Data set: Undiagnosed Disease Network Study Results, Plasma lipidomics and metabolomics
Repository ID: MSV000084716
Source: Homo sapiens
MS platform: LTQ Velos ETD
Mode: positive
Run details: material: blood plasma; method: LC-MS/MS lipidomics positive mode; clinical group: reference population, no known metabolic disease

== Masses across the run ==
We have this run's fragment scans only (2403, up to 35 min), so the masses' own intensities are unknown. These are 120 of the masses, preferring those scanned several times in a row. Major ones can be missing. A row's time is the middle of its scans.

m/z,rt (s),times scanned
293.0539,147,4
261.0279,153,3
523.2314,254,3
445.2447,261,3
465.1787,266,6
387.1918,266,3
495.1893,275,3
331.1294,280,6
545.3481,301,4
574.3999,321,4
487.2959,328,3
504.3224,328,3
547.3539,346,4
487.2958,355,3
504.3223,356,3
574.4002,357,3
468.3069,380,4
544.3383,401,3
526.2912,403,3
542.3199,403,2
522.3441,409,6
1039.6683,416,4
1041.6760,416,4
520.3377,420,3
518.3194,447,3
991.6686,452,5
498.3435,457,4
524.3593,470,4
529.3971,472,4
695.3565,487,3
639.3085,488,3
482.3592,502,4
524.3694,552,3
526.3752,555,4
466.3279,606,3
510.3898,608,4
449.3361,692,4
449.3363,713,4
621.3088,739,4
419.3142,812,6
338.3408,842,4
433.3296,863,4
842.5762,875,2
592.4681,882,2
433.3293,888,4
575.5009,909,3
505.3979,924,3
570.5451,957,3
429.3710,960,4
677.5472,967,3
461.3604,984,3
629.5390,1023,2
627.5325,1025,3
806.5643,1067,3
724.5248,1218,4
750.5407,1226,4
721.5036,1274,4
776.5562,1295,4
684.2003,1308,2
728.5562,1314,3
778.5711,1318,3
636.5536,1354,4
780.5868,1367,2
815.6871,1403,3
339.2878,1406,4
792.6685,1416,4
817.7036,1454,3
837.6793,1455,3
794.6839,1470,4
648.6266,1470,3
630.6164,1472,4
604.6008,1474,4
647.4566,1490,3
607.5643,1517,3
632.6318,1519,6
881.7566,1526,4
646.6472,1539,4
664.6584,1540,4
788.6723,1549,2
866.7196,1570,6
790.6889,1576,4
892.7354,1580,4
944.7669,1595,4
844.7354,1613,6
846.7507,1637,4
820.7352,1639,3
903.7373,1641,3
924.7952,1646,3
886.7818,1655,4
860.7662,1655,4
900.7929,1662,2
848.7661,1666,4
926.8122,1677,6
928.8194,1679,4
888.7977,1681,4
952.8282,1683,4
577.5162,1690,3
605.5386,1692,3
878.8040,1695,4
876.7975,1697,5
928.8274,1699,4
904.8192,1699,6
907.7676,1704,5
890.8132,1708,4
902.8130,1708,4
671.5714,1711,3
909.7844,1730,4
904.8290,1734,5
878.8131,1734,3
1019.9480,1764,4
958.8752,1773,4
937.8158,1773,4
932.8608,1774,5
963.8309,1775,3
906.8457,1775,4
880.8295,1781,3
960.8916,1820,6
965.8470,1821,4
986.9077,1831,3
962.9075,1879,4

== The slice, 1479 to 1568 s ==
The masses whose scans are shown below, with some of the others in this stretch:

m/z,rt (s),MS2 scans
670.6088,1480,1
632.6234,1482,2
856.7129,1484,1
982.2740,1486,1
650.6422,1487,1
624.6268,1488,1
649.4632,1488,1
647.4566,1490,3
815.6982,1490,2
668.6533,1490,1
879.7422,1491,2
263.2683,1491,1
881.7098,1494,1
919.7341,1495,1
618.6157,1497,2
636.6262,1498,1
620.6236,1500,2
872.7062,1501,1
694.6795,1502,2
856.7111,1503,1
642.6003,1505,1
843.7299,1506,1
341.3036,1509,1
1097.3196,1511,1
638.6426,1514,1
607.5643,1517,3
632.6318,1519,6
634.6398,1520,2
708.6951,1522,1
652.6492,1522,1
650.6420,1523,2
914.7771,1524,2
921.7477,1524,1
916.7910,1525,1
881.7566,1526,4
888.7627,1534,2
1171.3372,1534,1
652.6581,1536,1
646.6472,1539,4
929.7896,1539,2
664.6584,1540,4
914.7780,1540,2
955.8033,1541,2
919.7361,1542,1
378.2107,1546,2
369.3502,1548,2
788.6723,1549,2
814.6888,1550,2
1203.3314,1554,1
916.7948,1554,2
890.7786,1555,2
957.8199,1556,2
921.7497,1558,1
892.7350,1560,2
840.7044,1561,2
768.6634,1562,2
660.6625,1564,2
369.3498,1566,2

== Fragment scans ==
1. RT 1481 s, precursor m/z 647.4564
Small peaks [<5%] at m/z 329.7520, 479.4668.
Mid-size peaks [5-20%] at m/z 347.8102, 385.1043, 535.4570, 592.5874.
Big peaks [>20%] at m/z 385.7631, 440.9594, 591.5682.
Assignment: The ion is C42H64O3P+. A better scan would help confirm this.

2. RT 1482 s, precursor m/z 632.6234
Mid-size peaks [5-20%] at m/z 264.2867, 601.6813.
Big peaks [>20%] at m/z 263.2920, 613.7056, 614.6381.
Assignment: Best ion formula, uncertain: C42H80NO2+. The selected precursor is its M+2 isotope peak.

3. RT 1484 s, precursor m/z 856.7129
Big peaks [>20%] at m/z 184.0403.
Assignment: Best ion formula, uncertain: C50H99NO7P+. A better scan would help confirm this.

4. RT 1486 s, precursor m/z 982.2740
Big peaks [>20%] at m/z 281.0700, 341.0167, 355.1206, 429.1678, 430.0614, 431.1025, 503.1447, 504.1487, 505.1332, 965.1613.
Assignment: Best ion formula, uncertain: C43H52NO25+. A better scan would help confirm this.
Peak assignments: m/z 355.1206 C23H17NO3+• | m/z 429.1678 C27H25O5+ | m/z 430.0614 C16H16NO13+ | m/z 431.1025 C14H23O15+ | m/z 503.1447 C14H31O19+ | m/z 505.1332 C24H25O12+

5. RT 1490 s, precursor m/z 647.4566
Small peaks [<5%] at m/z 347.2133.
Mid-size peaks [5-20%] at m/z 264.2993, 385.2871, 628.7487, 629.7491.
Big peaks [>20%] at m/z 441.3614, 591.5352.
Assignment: C42H64O3P+; most likely C42H63O3P as [M+H]+. No structure assigned. Likely class: Benzene and substituted derivatives. A better scan would help confirm this.
Chance of each structure for C42H63O3P [M+H]+: Irgafos 168, CC(C)(C)c1ccc(OP(Oc2ccc(C(C)(C)C)cc2C(C)(C)C)Oc2ccc(C(C)(C)C)cc2C(C)(C)C)c(C(C)(C)C)c1, p=38% | tris(3,5-ditert-butylphenyl) phosphite, CC(C)(C)c1cc(OP(Oc2cc(C(C)(C)C)cc(C(C)(C)C)c2)Oc2cc(C(C)(C)C)cc(C(C)(C)C)c2)cc(C(C)(C)C)c1, p=3% | not listed, p=59%

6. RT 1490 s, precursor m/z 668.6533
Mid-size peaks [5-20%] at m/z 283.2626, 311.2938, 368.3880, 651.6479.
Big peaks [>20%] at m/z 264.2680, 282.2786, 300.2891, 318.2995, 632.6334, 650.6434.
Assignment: Likely the lipid Cer 42:0;O3 (C42H85NO4, [M+H]+).
Peak assignments: m/z 264.2680 C18H34N+ | m/z 282.2786 C18H36NO+ | m/z 283.2626 C18H35O2+ | m/z 300.2891 C18H38NO2+ | m/z 311.2938 C20H39O2+ | m/z 318.2995 C18H40NO3+ | m/z 368.3880 C24H50NO+ | m/z 632.6334 C42H82NO2+ (loss of 2 H2O) | m/z 650.6434 C42H84NO3+ (loss of H2O)

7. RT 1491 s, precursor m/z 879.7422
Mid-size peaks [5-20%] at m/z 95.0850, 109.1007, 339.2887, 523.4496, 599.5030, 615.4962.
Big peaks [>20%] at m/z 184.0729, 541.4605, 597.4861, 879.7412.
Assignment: Small ions: 109.1007 C8H13+, 95.0850 C7H11+.

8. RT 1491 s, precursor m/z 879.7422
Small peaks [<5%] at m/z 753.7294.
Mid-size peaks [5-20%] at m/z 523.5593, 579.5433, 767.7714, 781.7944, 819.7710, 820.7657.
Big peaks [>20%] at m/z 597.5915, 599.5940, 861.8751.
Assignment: Best ion formula, uncertain: C57H99O6+. A better scan would help confirm this.

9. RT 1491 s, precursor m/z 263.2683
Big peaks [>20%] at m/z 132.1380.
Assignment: Best ion formula, uncertain: C14H35N2O2+.
Peak assignments: m/z 132.1380 C7H18NO+ (loss of C7H17NO)

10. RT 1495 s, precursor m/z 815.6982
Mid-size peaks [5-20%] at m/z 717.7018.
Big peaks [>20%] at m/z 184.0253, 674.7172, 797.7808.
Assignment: The ion is C47H96N2O6P+. A better scan would help confirm this.

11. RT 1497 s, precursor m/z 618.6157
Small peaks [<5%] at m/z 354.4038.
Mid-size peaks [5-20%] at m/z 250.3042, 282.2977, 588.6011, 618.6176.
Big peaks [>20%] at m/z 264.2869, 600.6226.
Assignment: The ion is C41H80NO2+. A better scan would help confirm this. Much of the strong signal is not assigned to this ion.

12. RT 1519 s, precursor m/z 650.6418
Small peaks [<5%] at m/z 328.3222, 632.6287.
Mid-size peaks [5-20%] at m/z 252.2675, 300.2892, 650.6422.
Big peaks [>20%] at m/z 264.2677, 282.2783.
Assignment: ceramide; Cer 18:1;O2/24:0; C42H83NO3; [M+H]+.
Peak assignments: m/z 252.2675 C17H34N+ | m/z 264.2677 C18H34N+ | m/z 282.2783 C18H36NO+ | m/z 300.2892 C18H38NO2+ | m/z 650.6422 C42H84NO3+ (precursor)

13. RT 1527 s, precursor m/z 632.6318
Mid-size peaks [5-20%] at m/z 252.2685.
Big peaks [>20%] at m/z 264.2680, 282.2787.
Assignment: Comes out with scan 12, and together they fit one molecule, C42H83NO3, as [M+H]+ there and [M+H-H2O]+ here. Level 3: Cer 18:1;O2/24:0 | C42H83NO3 | [M+H-H2O]+.
Peak assignments: m/z 252.2685 C17H34N+ | m/z 264.2680 C18H34N+ | m/z 282.2787 C18H36NO+

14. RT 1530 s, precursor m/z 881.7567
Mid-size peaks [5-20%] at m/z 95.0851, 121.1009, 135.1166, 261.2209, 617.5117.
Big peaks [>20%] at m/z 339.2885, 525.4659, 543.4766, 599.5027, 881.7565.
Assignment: C57H101O6+; most likely C57H100O6 as [M+H]+. No structure assigned.
Peak assignments: m/z 95.0851 C7H11+ | m/z 121.1009 C9H13+ | m/z 135.1166 C10H15+ | m/z 261.2209 C18H29O+ | m/z 339.2885 C21H39O3+ | m/z 525.4659 C36H61O2+ | m/z 543.4766 C36H63O3+ | m/z 599.5027 C39H67O4+ | m/z 617.5117 C39H69O5+ | m/z 881.7565 C57H101O6+ (precursor)

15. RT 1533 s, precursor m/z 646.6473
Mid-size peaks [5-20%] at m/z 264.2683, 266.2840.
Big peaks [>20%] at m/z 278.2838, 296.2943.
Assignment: The ion is C43H84NO2+. Likely class: Sphingolipids.
Peak assignments: m/z 264.2683 C18H34N+ | m/z 266.2840 C18H36N+ | m/z 278.2838 C19H36N+ | m/z 296.2943 C19H38NO+

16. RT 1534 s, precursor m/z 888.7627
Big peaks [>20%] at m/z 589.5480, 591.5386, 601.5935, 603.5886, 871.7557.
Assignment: The ion is C55H102NO7+. A better scan would help confirm this.

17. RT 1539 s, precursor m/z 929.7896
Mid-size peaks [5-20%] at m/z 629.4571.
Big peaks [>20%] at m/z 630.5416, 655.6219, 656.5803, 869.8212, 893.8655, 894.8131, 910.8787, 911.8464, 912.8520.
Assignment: Best ion formula, uncertain: C57H110KO6+.

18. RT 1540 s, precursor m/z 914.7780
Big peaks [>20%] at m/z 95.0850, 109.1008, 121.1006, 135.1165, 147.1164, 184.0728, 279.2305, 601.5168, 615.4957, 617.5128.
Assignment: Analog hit: TG 53:4 | [M+NH4]+ | delta +27.9949 | +CO. That gives C57H100O7 ([M+NH4]+). Treat the relationship as a lead only.
Peak assignments: m/z 95.0850 C7H11+ | m/z 109.1008 C8H13+ | m/z 121.1006 C9H13+ | m/z 135.1165 C10H15+ | m/z 147.1164 C11H15+ | m/z 279.2305 C18H31O2+ | m/z 601.5168 C39H69O4+ | m/z 615.4957 C39H67O5+ | m/z 617.5128 C39H69O5+

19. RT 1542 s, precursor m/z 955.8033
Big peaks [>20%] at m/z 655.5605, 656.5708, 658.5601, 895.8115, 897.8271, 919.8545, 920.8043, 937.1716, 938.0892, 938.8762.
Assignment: Best ion formula, uncertain: C59H107N2O7+. Another ion of the same compound would help confirm this.

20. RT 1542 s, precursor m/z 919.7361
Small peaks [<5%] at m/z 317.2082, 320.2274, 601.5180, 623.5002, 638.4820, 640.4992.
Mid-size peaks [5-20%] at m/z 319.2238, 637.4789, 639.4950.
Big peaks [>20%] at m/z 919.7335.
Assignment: Elutes with scan 18, and together they fit one molecule, C57H100O7, as [M+NH4]+ there and [M+Na]+ here. So this ion is probably C57H100NaO7+.
Peak assignments: m/z 317.2082 C18H30NaO3+ | m/z 319.2238 C18H32NaO3+ | m/z 601.5180 C39H69O4+ | m/z 919.7335 C57H100NaO7+ (precursor)

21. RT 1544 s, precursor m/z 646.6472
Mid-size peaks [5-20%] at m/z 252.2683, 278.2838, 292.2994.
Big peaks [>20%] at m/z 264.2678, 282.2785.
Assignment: Cer 18:1;O2/25:0, C43H85NO3, [M+H-H2O]+; ceramide by its class-specific fragments. Double-bond positions are not determined.
Peak assignments: m/z 252.2683 C17H34N+ | m/z 264.2678 C18H34N+ | m/z 278.2838 C19H36N+ | m/z 282.2785 C18H36NO+ | m/z 292.2994 C20H38N+

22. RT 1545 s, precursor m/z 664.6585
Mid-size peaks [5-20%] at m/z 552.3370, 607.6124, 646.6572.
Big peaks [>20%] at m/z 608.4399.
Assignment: Best ion formula, uncertain: C43H86NO3+. A better scan would help confirm this. Much of the strong signal is not assigned to this ion.

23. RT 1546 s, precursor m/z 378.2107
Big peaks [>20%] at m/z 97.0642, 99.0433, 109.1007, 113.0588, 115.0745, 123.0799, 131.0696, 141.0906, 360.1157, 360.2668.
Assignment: Best ion formula, uncertain: C17H32NO8+. This spectrum alone may not be enough to confirm it.
Chance of each structure for C17H28O8 [M+NH4]+: C(OCC(COCC1CO1)(COCC1CO1)COCC1CO1)C1CO1, p=13% | not listed, p=87%
Peak assignments: m/z 97.0642 C6H9O+ | m/z 99.0433 C5H7O2+ | m/z 109.1007 C8H13+ | m/z 113.0588 C6H9O2+ | m/z 115.0745 C6H11O2+ | m/z 123.0799 C8H11O+ | m/z 131.0696 C6H11O3+ | m/z 141.0906 C8H13O2+

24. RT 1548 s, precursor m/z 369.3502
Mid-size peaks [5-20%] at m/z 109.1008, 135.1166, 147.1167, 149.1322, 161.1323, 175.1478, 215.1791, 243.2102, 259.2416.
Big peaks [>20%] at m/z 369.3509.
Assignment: The ion is C27H45+.
Peak assignments: m/z 109.1008 C8H13+ | m/z 135.1166 C10H15+ | m/z 147.1167 C11H15+ | m/z 149.1322 C11H17+ | m/z 161.1323 C12H17+ | m/z 175.1478 C13H19+ (loss of C14H26) | m/z 215.1791 C16H23+ (loss of C11H22) | m/z 243.2102 C18H27+ (loss of C9H18) | m/z 259.2416 C19H31+ (loss of C8H14) | m/z 369.3509 C27H45+ (precursor)

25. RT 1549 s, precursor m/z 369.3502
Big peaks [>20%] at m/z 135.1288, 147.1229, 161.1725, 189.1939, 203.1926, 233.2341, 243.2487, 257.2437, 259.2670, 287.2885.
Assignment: Best ion formula, uncertain: C27H45+. A better scan would help confirm this. Much of the strong signal is not assigned to this ion.

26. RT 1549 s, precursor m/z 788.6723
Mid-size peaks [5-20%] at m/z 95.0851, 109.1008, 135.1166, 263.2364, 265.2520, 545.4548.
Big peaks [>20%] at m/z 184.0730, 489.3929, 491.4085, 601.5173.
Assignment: [M+NH4]+ of TG 46:4, C49H86O6 (rule-based lipid annotation).
Peak assignments: m/z 95.0851 C7H11+ | m/z 109.1008 C8H13+ | m/z 135.1166 C10H15+ | m/z 263.2364 C18H31O+ | m/z 265.2520 C18H33O+ | m/z 489.3929 C31H53O4+ | m/z 491.4085 C31H55O4+ | m/z 545.4548 C35H61O4+ | m/z 601.5173 C39H69O4+ (loss of C10H21NO2)

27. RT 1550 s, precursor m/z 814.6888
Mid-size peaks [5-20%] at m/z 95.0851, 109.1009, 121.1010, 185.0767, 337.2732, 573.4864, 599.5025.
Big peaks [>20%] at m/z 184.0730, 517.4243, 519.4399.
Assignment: Level 3: TG 48:5 | C51H88O6 | [M+NH4]+.
Peak assignments: m/z 95.0851 C7H11+ | m/z 109.1009 C8H13+ | m/z 121.1010 C9H13+ | m/z 337.2732 C21H37O3+ | m/z 517.4243 C33H57O4+ | m/z 519.4399 C33H59O4+ | m/z 573.4864 C37H65O4+ | m/z 599.5025 C39H67O4+

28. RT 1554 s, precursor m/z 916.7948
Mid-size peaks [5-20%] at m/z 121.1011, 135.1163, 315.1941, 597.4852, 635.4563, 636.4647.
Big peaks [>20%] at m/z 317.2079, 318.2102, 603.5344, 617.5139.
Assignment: The ion is C57H106NO7+. A better scan would help confirm this.

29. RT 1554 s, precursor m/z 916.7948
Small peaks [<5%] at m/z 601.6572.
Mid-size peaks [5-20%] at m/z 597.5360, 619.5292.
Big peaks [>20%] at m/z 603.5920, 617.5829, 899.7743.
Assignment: The ion is C57H106NO7+. A better scan would help confirm this.
Peak assignments: m/z 617.5829 C41H77O3+ | m/z 619.5292 C39H71O5+

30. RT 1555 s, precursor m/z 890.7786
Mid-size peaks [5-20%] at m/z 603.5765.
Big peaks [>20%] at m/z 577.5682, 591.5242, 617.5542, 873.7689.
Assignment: Best ion formula, uncertain: C55H104NO7+. A better scan would help confirm this.

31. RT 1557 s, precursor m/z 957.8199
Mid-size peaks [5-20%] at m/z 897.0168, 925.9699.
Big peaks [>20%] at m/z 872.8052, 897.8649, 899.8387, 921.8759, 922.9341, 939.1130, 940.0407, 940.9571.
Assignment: Best ion formula, uncertain: C59H109N2O7+. Another ion of the same compound would help confirm this.

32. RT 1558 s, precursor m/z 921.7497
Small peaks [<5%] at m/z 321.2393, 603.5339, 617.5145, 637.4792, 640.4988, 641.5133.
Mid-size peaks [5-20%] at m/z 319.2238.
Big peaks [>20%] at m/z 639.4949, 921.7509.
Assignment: Best ion formula, uncertain: C57H102NaO7+.
Peak assignments: m/z 319.2238 C18H32NaO3+ | m/z 321.2393 C18H34NaO3+ | m/z 603.5339 C39H71O4+ | m/z 617.5145 C39H69O5+ | m/z 637.4792 C39H66NaO5+ | m/z 641.5133 C41H69O5+ | m/z 921.7509 C57H102NaO7+ (precursor)

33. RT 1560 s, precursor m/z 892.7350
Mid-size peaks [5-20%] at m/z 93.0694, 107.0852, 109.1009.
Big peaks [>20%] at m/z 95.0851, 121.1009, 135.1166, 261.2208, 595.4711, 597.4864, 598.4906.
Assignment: Level 3: TG 54:8 | C57H94O6 | [M+NH4]+.
Peak assignments: m/z 93.0694 C7H9+ | m/z 95.0851 C7H11+ | m/z 107.0852 C8H11+ | m/z 109.1009 C8H13+ | m/z 121.1009 C9H13+ | m/z 135.1166 C10H15+ | m/z 261.2208 C18H29O+ | m/z 595.4711 C39H63O4+ | m/z 597.4864 C39H65O4+

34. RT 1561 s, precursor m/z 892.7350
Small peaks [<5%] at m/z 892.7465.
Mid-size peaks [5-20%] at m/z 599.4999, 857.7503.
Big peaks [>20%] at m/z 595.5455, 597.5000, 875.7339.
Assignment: Best ion formula, uncertain: C57H98NO6+. A better scan would help confirm this.
Peak assignments: m/z 595.5455 C41H71O2+ | m/z 599.4999 C39H67O4+ | m/z 875.7339 C57H97NO5+• | m/z 892.7465 C57H98NO6+ (precursor)

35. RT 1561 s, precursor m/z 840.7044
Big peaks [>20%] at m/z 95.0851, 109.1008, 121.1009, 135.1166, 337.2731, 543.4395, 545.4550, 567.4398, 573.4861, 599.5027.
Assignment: triacylglycerol; TG 50:6; C53H90O6; [M+NH4]+.
Peak assignments: m/z 95.0851 C7H11+ | m/z 109.1008 C8H13+ | m/z 121.1009 C9H13+ | m/z 135.1166 C10H15+ | m/z 337.2731 C21H37O3+ | m/z 543.4395 C35H59O4+ | m/z 545.4550 C35H61O4+ | m/z 567.4398 C37H59O4+ | m/z 573.4861 C37H65O4+ | m/z 599.5027 C39H67O4+

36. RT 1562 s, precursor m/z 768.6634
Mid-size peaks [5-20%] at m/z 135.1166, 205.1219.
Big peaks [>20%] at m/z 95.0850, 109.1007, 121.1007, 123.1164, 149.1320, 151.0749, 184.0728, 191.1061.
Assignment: Small ions: 149.1320 C11H17+, 135.1166 C10H15+, 123.1164 C9H15+, 121.1007 C9H13+, 109.1007 C8H13+, 95.0850 C7H11+.

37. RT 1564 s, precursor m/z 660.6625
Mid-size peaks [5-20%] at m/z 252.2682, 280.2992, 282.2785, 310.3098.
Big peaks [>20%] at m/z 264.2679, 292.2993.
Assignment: Cer 44:1;O2, C44H87NO3, [M+H-H2O]+; ceramide by its class-specific fragments. Only the total of carbons and double bonds is known.
Peak assignments: m/z 252.2682 C17H34N+ | m/z 264.2679 C18H34N+ | m/z 280.2992 C19H38N+ | m/z 282.2785 C18H36NO+ | m/z 292.2993 C20H38N+ | m/z 310.3098 C20H40NO+

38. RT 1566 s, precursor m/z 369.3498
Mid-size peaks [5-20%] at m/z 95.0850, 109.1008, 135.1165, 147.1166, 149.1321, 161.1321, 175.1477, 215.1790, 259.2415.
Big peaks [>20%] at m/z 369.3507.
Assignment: The ion is C27H45+.
Peak assignments: m/z 95.0850 C7H11+ | m/z 109.1008 C8H13+ | m/z 135.1165 C10H15+ | m/z 147.1166 C11H15+ | m/z 149.1321 C11H17+ | m/z 161.1321 C12H17+ | m/z 175.1477 C13H19+ (loss of C14H26) | m/z 215.1790 C16H23+ (loss of C11H22) | m/z 259.2415 C19H31+ (loss of C8H14) | m/z 369.3507 C27H45+ (precursor)

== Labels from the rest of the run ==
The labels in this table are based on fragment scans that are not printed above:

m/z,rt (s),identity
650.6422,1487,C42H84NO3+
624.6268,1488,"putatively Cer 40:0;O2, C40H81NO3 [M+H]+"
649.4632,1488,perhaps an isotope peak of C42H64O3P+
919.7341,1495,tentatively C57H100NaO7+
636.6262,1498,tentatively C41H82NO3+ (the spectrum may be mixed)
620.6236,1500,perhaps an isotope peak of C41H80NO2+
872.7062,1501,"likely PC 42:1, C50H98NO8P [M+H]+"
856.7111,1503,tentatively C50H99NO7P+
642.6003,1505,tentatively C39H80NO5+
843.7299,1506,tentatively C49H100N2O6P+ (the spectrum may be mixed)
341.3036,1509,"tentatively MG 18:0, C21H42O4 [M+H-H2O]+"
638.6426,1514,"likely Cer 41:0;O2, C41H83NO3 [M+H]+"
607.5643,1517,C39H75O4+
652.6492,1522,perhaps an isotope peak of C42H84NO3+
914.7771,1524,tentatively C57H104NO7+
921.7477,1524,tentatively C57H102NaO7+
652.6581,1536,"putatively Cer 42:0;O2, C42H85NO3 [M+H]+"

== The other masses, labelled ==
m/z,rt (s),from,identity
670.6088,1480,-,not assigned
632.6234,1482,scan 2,perhaps an isotope peak of C42H80NO2+
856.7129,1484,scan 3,tentatively C50H99NO7P+
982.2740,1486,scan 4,tentatively C43H52NO25+
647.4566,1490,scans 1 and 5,probably C42H63O3P [M+H]+
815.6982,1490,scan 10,probably C47H96N2O6P+
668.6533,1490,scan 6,"likely Cer 42:0;O3, C42H85NO4 [M+H]+"
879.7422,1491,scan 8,tentatively C57H99O6+
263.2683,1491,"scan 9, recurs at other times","tentatively C14H35N2O2+ (perhaps background, or a peak's tail)"
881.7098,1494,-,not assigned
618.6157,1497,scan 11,probably C41H80NO2+ (the spectrum may be mixed)
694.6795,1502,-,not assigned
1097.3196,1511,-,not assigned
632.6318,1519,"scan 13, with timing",probably [M+H-H2O]+ of the molecule that gives 650.6420 (Cer 18:1;O2/24:0)
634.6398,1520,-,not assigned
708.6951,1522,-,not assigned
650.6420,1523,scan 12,"Cer 18:1;O2/24:0, C42H83NO3 [M+H]+"
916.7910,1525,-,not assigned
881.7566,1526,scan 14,probably C57H100O6 [M+H]+
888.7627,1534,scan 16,probably C55H102NO7+
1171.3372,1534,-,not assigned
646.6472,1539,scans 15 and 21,"Cer 18:1;O2/25:0, C43H85NO3 [M+H-H2O]+"
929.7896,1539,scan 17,tentatively C57H110KO6+
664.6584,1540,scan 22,tentatively C43H86NO3+ (the spectrum may be mixed)
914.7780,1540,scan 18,probably C57H100O7 [M+NH4]+
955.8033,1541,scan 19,tentatively C59H107N2O7+
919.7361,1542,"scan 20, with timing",probably [M+Na]+ of the molecule that gives 914.7780 (C57H100O7)
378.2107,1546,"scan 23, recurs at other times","tentatively C17H32NO8+ (perhaps background, or a peak's tail)"
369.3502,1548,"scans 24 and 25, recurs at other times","C27H45+ (perhaps background, or a peak's tail)"
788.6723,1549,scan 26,"TG 46:4, C49H86O6 [M+NH4]+"
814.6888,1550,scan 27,"TG 48:5, C51H88O6 [M+NH4]+"
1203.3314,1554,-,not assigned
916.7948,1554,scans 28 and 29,probably C57H106NO7+
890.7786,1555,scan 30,tentatively C55H104NO7+
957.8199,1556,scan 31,tentatively C59H109N2O7+
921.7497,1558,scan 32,tentatively C57H102NaO7+
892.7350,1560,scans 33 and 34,"TG 54:8, C57H94O6 [M+NH4]+"
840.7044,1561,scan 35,"TG 50:6, C53H90O6 [M+NH4]+"
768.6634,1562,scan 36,not assigned
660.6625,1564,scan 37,"Cer 44:1;O2, C44H87NO3 [M+H-H2O]+"
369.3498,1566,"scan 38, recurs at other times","C27H45+ (perhaps background, or a peak's tail)"

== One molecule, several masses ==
- At 1523 s, 2 masses probably come from one molecule, Cer 18:1;O2/24:0 (C42H83NO3): 650.6420 [M+H]+ and 632.6318 [M+H-H2O]+.
- At 1540 s, 2 masses probably come from one molecule, C57H100O7: 914.7780 [M+NH4]+ and 919.7361 [M+Na]+.